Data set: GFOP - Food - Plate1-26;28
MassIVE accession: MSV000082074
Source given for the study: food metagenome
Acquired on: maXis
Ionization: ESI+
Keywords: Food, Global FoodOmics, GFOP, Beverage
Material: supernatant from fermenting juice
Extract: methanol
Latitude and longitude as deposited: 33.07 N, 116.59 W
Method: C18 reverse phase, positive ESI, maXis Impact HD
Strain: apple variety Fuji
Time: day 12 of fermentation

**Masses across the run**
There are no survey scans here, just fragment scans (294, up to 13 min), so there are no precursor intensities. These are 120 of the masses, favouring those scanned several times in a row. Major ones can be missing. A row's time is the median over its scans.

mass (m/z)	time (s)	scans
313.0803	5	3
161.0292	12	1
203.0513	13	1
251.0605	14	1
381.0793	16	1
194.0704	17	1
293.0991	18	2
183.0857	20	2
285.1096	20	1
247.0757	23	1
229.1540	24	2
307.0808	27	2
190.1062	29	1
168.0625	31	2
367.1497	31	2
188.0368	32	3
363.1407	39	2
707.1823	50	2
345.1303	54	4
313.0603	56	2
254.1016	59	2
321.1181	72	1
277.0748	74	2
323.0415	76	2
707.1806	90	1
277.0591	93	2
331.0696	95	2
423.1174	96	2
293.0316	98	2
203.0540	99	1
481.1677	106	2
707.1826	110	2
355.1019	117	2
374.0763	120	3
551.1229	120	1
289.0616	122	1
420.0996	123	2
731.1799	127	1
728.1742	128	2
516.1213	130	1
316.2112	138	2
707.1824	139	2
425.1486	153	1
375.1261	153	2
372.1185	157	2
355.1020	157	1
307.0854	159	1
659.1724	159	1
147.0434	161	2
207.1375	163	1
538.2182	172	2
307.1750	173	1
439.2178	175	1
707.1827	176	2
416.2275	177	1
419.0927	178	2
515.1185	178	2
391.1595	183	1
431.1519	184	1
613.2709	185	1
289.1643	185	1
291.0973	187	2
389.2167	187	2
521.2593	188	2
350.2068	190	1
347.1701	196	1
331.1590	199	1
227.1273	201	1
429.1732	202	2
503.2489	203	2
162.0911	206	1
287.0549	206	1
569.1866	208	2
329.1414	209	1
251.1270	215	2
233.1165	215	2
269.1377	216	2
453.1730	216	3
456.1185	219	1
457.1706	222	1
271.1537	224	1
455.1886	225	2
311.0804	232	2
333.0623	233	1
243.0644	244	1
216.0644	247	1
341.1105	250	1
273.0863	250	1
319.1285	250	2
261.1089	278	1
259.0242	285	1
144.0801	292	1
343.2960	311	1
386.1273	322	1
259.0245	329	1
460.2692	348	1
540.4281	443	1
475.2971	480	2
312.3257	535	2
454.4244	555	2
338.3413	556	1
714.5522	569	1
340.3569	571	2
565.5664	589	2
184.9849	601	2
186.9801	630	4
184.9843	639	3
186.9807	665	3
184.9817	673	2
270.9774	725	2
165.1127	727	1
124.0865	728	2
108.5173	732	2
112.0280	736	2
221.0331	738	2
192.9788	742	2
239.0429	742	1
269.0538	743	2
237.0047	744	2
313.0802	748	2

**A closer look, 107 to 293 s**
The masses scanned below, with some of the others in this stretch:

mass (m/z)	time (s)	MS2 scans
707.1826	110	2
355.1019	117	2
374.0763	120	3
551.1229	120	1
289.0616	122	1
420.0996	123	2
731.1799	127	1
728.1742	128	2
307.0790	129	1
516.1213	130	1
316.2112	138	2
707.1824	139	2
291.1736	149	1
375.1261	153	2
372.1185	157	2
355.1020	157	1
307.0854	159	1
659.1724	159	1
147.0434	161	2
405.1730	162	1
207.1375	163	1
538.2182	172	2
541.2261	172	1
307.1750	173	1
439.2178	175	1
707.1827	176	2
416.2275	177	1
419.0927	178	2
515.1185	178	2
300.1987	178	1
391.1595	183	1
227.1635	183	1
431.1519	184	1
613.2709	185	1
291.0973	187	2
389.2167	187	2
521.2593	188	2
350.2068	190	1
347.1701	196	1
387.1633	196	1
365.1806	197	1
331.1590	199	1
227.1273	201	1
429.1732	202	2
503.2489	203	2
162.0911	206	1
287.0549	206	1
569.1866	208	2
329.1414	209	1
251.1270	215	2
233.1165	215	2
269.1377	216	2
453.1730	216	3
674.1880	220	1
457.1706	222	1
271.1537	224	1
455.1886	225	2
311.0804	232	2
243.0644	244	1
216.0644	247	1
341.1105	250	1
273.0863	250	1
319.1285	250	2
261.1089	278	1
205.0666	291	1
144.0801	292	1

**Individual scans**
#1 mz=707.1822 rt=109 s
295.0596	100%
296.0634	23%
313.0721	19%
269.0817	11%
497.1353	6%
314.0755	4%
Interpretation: Tentatively O=C(OC1CC(O)(C(=O)O)CC(O)C1O)C1=Cc2cc(O)c(O)cc2C(c2ccc(O)c(O)c2)C1C(=O)OC1CC(O)(C(=O)O)CC(O)C1O (C32H34O18, [M+H]+). Estimated probability 0.50. Likely class: Aryltetralin lignans.
Chance of each structure for C32H34O18 [M+H]+: O=C(OC1CC(O)(C(=O)O)CC(O)C1O)C1=Cc2cc(O)c(O)cc2C(c2ccc(O)c(O)c2)C1C(=O)OC1CC(O)(C(=O)O)CC(O)C1O (0.50); O=C(C=Cc1cc(O)c2c(c1)C(c1ccc(O)c(O)c1)C(C(=O)OC1CC(O)(C(=O)O)CC(O)C1O)O2)OC1CC(O)(C(=O)O)CC(O)C1O (0.04); O=C(C=Cc1ccc(O)c2c1C(C(=O)OC1CC(O)(C(=O)O)CC(O)C1O)C(c1ccc(O)c(O)c1)O2)OC1CC(O)(C(=O)O)CC(O)C1O (0.04); O=C(C=Cc1cc(O)c2c(c1)C(C(=O)OC1CC(O)(C(=O)O)CC(O)C1O)C(c1ccc(O)c(O)c1)O2)OC1CC(O)(C(=O)O)CC(O)C1O (0.03); other (0.39)
Annotated peaks: 295.0596 C17H11O5+; 269.0817 C16H13O4+

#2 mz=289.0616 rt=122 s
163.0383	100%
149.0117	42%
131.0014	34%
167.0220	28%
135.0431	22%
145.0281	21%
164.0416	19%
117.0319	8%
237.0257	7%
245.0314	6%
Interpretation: Unassigned.

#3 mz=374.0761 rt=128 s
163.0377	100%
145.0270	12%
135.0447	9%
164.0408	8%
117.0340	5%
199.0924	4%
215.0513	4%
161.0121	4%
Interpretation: Ranked ion formulas (unconfirmed): C15H15F3N3O3S+ 0.69. Top candidate: [M+H]+ of C15H14F3N3O3S.

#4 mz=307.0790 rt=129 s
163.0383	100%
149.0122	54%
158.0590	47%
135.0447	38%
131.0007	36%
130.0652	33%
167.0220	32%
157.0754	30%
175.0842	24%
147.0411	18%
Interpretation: Probably not a sample metabolite as such: calcium adduct ion, CaC13H19N2O2S+. Estimated probability 0.55.

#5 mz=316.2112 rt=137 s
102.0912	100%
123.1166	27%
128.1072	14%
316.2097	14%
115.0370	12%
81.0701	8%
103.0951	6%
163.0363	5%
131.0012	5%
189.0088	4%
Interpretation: Ion C16H30NO5+, likely [M+H]+ of C16H29NO5; structure open. Estimated probability 0.87. Likely class: Fatty Acyls.
Chance of each structure for C16H29NO5 [M+H]+: COC(=O)CCC(=O)OCCN1C(C)(C)CC(O)CC1(C)C (0.21); COC(=O)CCC(=O)OC1CC(C)(C)N(CCO)C(C)(C)C1 (in silico) (0.06); other (0.73)
Annotated peaks: 316.2097 precursor; 128.1072 C7H14NO+; 123.1166 C9H15+; 102.0912 C5H12NO+; 81.0701 C6H9+

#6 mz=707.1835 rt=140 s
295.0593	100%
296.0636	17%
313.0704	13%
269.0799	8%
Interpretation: Tentatively O=C(OC1CC(O)(C(=O)O)CC(O)C1O)C1=Cc2cc(O)c(O)cc2C(c2ccc(O)c(O)c2)C1C(=O)OC1CC(O)(C(=O)O)CC(O)C1O (C32H34O18, [M+H]+). Estimated probability 0.51. Likely class: Aryltetralin lignans.
Chance of each structure for C32H34O18 [M+H]+: O=C(OC1CC(O)(C(=O)O)CC(O)C1O)C1=Cc2cc(O)c(O)cc2C(c2ccc(O)c(O)c2)C1C(=O)OC1CC(O)(C(=O)O)CC(O)C1O (0.51); O=C(C=Cc1cc(O)c2c(c1)C(c1ccc(O)c(O)c1)C(C(=O)OC1CC(O)(C(=O)O)CC(O)C1O)O2)OC1CC(O)(C(=O)O)CC(O)C1O (0.04); O=C(C=Cc1ccc(O)c2c1C(C(=O)OC1CC(O)(C(=O)O)CC(O)C1O)C(c1ccc(O)c(O)c1)O2)OC1CC(O)(C(=O)O)CC(O)C1O (0.04); O=C(C=Cc1cc(O)c2c(c1)C(C(=O)OC1CC(O)(C(=O)O)CC(O)C1O)C(c1ccc(O)c(O)c1)O2)OC1CC(O)(C(=O)O)CC(O)C1O (0.03); other (0.38)
Annotated peaks: 313.0704 C17H13O6+; 295.0593 C17H11O5+; 269.0799 C16H13O4+

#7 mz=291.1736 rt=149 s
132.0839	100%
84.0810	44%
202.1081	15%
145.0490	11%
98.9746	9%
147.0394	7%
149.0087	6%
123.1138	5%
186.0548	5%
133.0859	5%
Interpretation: By mass alone: 84.0810 C5H10N+. Possible markers: 84.0810 (lysine or pipecolate immonium). Ranked ion formulas (unconfirmed): C13H27N2O3S+ 0.13.

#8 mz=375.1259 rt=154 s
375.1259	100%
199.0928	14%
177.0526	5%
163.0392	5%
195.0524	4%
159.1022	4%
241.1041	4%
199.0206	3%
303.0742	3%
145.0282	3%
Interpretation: Ion C14H24NaO10+, likely [M+Na]+ of C14H24O10; structure open. Estimated probability 0.90.
Annotated peaks: 375.1259 precursor; 241.1041 C10H18NaO5+; 199.0928 C8H16NaO4+; 199.0206 C6H8NaO6+; 163.0392 C9H7O3+; 159.1022 C8H15O3+; 145.0282 C9H5O2+

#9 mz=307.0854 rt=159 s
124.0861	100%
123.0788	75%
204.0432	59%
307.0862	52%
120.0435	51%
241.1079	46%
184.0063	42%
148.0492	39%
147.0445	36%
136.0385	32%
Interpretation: [M+H]+ of C13H14N4O3S, probably Cc1cc(C)nc(NS(=O)(=O)c2ccc(NC=O)cc2)n1. Estimated probability 0.71. Likely class: Benzene and substituted derivatives.
Chance of each structure for C13H14N4O3S [M+H]+: Cc1cc(C)nc(NS(=O)(=O)c2ccc(NC=O)cc2)n1 (0.71); other (0.29)
Annotated peaks: 307.0862 precursor; 241.1079 C13H13N4O+; 204.0432 C6H10N3O3S+; 184.0063 C7H6NO3S+ (piece *S(=O)(=O)c1ccc(NC=O)cc1); 148.0492 C7H6N3O+; 147.0445 C9H7O2+; 136.0385 C7H6NO2+; 124.0861 C6H10N3+ (piece *Nc1nc(C)cc(C)n1); 120.0435 C7H6NO+ (piece *c1ccc(NC=O)cc1)

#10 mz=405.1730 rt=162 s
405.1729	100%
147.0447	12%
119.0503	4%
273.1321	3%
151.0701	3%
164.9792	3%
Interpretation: Ranked ion formulas (unconfirmed): C20H26FN4O2S+ 0.77. Top candidate: [M+H]+ of C20H25FN4O2S. If C20H26FN4O2S+: fragment formulas: 151.0701 C5H12FN2S+, 147.0447 C9H7O2+, 119.0503 C5H8FO2+.

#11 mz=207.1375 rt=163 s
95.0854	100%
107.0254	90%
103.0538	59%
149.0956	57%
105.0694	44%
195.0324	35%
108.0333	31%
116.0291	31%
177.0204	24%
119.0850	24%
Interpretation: Ion C13H19O2+, likely [M+H]+ of C13H18O2; structure open. Estimated probability 0.75.
Chance of each structure for C13H18O2 [M+H]+: 4-Oxo-b-ionone, CC(=O)C=CC1=C(C)C(=O)CCC1(C)C (0.06); 3,5,5-trimethyl-4-[(E)-3-oxobut-1-enyl]cyclohex-3-en-1-one, CC(=O)C=CC1=C(C)CC(=O)CC1(C)C (0.04); other (0.90)
Annotated peaks: 149.0956 C10H13O+; 119.0850 C9H11+; 105.0694 C8H9+; 103.0538 C8H7+; 95.0854 C7H11+

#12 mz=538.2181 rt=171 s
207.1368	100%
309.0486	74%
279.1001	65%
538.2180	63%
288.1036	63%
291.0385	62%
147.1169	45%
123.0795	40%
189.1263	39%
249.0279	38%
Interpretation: By mass alone: 147.1169 C11H15+.

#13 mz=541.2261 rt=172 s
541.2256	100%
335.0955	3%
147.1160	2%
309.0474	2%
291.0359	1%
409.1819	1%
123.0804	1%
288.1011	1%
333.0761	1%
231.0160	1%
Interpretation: Ion C24H38NaO12+, likely [M+Na]+ of C24H38O12; structure open. This scan alone may not settle the call. Estimated probability 0.72.
Chance of each structure for C24H38O12 [M+Na]+: CC(=O)C=CC12OC1(C)CC(OC1OC(COC3OCC(O)(CO)C3O)C(O)C(O)C1O)CC2(C)C (0.15); other (0.85)
Annotated peaks: 541.2256 precursor; 409.1819 C19H30NaO8+; 333.0761 C11H18NaO10+; 147.1160 C11H15+; 123.0804 C8H11O+

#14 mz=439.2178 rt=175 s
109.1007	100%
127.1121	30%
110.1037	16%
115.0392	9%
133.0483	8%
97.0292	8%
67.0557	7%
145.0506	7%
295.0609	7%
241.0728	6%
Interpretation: Ion C19H35O11+, likely [M+H]+ of C19H34O11; structure open. Estimated probability 0.72. Likely class: Fatty Acyls.
Annotated peaks: 133.0483 C5H9O4+; 127.1121 C8H15O+; 115.0392 C5H7O3+; 109.1007 C8H13+; 97.0292 C5H5O2+

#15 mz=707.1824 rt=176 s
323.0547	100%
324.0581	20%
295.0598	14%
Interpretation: Best ion formula, uncertain: C32H35O18+. Estimated probability 0.80.
Annotated peaks: 323.0547 C18H11O6+; 295.0598 C17H11O5+

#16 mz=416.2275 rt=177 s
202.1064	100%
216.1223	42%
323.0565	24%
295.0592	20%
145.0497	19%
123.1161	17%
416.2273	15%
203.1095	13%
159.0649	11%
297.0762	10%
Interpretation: Ion C20H34NO8+, likely [M+H]+ of C20H33NO8; structure open. Estimated probability 0.88.
Chance of each structure for C20H33NO8 [M+H]+: COC(=O)CCC(=O)OC1CC(C)(C)N(CCOC(=O)CCC(=O)O)C(C)(C)C1 (in silico) (0.21); other (0.79)
Annotated peaks: 416.2273 precursor; 216.1223 C10H18NO4+; 202.1064 C9H16NO4+; 159.0649 C7H11O4+; 145.0497 C6H9O4+; 123.1161 C9H15+

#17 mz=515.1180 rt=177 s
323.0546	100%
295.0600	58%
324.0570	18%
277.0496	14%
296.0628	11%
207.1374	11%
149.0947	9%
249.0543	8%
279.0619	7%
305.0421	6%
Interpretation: Ion C25H23O12+, likely [M+H]+ of C25H22O12; structure open. Estimated probability 0.80.
Annotated peaks: 323.0546 C18H11O6+; 295.0600 C17H11O5+; 277.0496 C17H9O4+; 249.0543 C16H9O3+; 149.0947 C10H13O+

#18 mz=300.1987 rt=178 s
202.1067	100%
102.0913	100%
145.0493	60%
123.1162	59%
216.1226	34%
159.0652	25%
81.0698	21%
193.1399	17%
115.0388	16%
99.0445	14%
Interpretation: Probably not a sample metabolite as such: magnesium adduct ion, MgC12H31NO4Na+. Estimated probability 0.56.

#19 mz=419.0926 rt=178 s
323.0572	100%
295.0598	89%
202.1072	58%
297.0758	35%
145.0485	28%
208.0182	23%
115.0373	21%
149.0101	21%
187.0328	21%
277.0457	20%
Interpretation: Reads as metal adduct ion. Estimated probability 0.65.

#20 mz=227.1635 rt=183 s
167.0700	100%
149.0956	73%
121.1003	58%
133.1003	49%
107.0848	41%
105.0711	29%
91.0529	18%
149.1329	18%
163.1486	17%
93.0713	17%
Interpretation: The ion is C13H23O3+. Possibly formed in the source. Estimated probability 1.00.
Annotated peaks: 163.1486 C12H19+; 149.1329 C11H17+; 149.0956 C10H13O+; 133.1003 C10H13+; 121.1003 C9H13+; 107.0848 C8H11+; 91.0529 C7H7+

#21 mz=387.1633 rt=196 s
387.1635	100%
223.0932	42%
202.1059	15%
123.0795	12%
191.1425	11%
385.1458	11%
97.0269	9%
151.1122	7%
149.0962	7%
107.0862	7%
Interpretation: Ion C16H28NaO9+, likely [M+Na]+ of C16H28O9; structure open. Another ion of the same compound would help confirm this. Estimated probability 0.83.
Annotated peaks: 387.1635 precursor; 223.0932 C10H16NaO4+; 191.1425 C13H19O+; 151.1122 C10H15O+; 149.0962 C10H13O+; 123.0795 C8H11O+; 107.0862 C8H11+; 97.0269 C5H5O2+

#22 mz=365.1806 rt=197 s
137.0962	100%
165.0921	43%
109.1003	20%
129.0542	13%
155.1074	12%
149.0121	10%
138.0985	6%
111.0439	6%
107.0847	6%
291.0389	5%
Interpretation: Comes out with scan 21, and together they fit one molecule, C16H28O9, as [M+Na]+ there and [M+H]+ here. The ion is then C16H29O9+.
Chance of each structure for C16H28O9 [M+H]+: CC(=CCCC(C)CC(=O)O)C(=O)OCC(O)C(O)C(O)C(O)CO (in silico) (0.12); other (0.88)
Annotated peaks: 137.0962 C9H13O+; 129.0542 C6H9O3+; 111.0439 C6H7O2+; 109.1003 C8H13+; 107.0847 C8H11+

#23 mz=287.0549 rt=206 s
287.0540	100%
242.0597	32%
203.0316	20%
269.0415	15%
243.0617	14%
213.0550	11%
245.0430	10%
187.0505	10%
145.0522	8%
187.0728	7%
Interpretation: Neutral losses: C2H2O to 245.0430, C2H2O3 to 213.0550.

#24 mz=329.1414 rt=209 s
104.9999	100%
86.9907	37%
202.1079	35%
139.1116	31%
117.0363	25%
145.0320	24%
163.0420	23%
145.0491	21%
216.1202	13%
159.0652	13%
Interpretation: Unknown.

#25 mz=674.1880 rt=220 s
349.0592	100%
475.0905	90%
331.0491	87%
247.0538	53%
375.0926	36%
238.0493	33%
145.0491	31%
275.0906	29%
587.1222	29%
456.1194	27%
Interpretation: Ranked ion formulas (unconfirmed): C35H32NO13+ 0.10.

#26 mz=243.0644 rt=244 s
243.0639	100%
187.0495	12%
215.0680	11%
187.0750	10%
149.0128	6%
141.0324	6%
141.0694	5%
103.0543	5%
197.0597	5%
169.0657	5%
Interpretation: Ion C14H11O4+, likely [M+H]+ of C14H10O4; structure open. Estimated probability 0.92.
Annotated peaks: 243.0639 precursor; 215.0680 C13H11O3+; 197.0597 C13H9O2+; 187.0750 C12H11O2+; 141.0694 C11H9+; 103.0543 C8H7+

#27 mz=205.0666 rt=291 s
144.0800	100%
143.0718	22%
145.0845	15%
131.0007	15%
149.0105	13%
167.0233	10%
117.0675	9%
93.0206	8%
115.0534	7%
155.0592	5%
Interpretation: By mass alone: 144.0800 C10H10N+, 115.0534 C9H7+.

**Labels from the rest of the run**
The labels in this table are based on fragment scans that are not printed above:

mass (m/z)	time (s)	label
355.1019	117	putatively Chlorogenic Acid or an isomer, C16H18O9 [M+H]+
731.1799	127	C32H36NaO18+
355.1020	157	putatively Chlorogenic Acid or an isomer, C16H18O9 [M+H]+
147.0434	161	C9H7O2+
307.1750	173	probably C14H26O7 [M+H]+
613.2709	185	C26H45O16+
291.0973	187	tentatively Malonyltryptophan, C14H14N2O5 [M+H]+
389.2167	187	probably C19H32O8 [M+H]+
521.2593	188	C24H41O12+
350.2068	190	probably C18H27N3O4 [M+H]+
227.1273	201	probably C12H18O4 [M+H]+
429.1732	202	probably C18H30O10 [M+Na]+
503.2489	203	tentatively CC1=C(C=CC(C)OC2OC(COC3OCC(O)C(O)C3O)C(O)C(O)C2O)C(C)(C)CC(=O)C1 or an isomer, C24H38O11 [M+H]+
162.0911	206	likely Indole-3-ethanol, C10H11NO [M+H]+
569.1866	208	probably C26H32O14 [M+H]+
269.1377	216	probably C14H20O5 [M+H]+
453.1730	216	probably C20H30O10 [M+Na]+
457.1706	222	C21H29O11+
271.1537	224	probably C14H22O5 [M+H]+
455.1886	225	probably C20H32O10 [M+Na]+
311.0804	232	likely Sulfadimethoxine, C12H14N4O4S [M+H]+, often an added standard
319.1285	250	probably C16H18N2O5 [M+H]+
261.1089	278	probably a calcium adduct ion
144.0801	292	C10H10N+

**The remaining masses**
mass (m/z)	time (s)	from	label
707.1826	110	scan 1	tentatively O=C(OC1CC(O)(C(=O)O)CC(O)C1O)C1=Cc2cc(O)c(O)cc2C(c2ccc(O)c(O)c2)C1C(=O)OC1CC(O)(C(=O)O)CC(O)C1O, C32H34O18 [M+H]+
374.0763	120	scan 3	not assigned
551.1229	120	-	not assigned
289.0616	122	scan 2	not assigned
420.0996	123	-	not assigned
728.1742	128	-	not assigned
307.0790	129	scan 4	probably a calcium adduct ion
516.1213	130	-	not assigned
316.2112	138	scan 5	probably C16H29NO5 [M+H]+
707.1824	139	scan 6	tentatively O=C(OC1CC(O)(C(=O)O)CC(O)C1O)C1=Cc2cc(O)c(O)cc2C(c2ccc(O)c(O)c2)C1C(=O)OC1CC(O)(C(=O)O)CC(O)C1O, C32H34O18 [M+H]+
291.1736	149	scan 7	not assigned
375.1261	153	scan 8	probably C14H24O10 [M+Na]+
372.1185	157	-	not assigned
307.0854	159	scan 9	likely Cc1cc(C)nc(NS(=O)(=O)c2ccc(NC=O)cc2)n1, C13H14N4O3S [M+H]+
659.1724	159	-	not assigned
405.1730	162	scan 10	not assigned
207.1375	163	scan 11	probably C13H18O2 [M+H]+
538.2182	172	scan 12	not assigned
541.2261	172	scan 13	probably C24H38O12 [M+Na]+
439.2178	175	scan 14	probably C19H34O11 [M+H]+
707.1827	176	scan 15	tentatively C32H35O18+
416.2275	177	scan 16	probably C20H33NO8 [M+H]+
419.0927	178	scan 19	probably a metal adduct ion
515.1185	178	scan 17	probably C25H22O12 [M+H]+
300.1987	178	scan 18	probably a magnesium adduct ion
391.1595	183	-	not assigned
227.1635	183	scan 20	C13H23O3+
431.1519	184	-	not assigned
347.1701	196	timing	probably [M+H-H2O]+ of the molecule that gives 365.1806 (C16H28O9)
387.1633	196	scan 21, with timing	probably [M+Na]+ of the molecule that gives 365.1806 (C16H28O9)
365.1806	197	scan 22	probably C16H28O9 [M+H]+
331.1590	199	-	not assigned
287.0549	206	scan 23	not assigned
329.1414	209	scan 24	not assigned
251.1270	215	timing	probably [M+H-H2O]+ of the molecule that gives 269.1377 (C14H20O5)
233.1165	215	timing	probably [M+H-2H2O]+ of the molecule that gives 269.1377 (C14H20O5)
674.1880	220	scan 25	not assigned
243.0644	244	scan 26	probably C14H10O4 [M+H]+
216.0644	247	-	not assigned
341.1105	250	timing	probably [M+Na]+ of the molecule that gives 319.1285 (C16H18N2O5)
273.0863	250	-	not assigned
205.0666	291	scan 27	not assigned

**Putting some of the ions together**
- At 197 s, 3 masses probably come from one molecule, C16H28O9: 365.1806 [M+H]+, 387.1633 [M+Na]+ and 347.1701 [M+H-H2O]+.
- At 216 s, 3 masses probably come from one molecule, C14H20O5: 269.1377 [M+H]+, 251.1270 [M+H-H2O]+ and 233.1165 [M+H-2H2O]+.
- At 250 s, 2 masses probably come from one molecule, C16H18N2O5: 319.1285 [M+H]+ and 341.1105 [M+Na]+.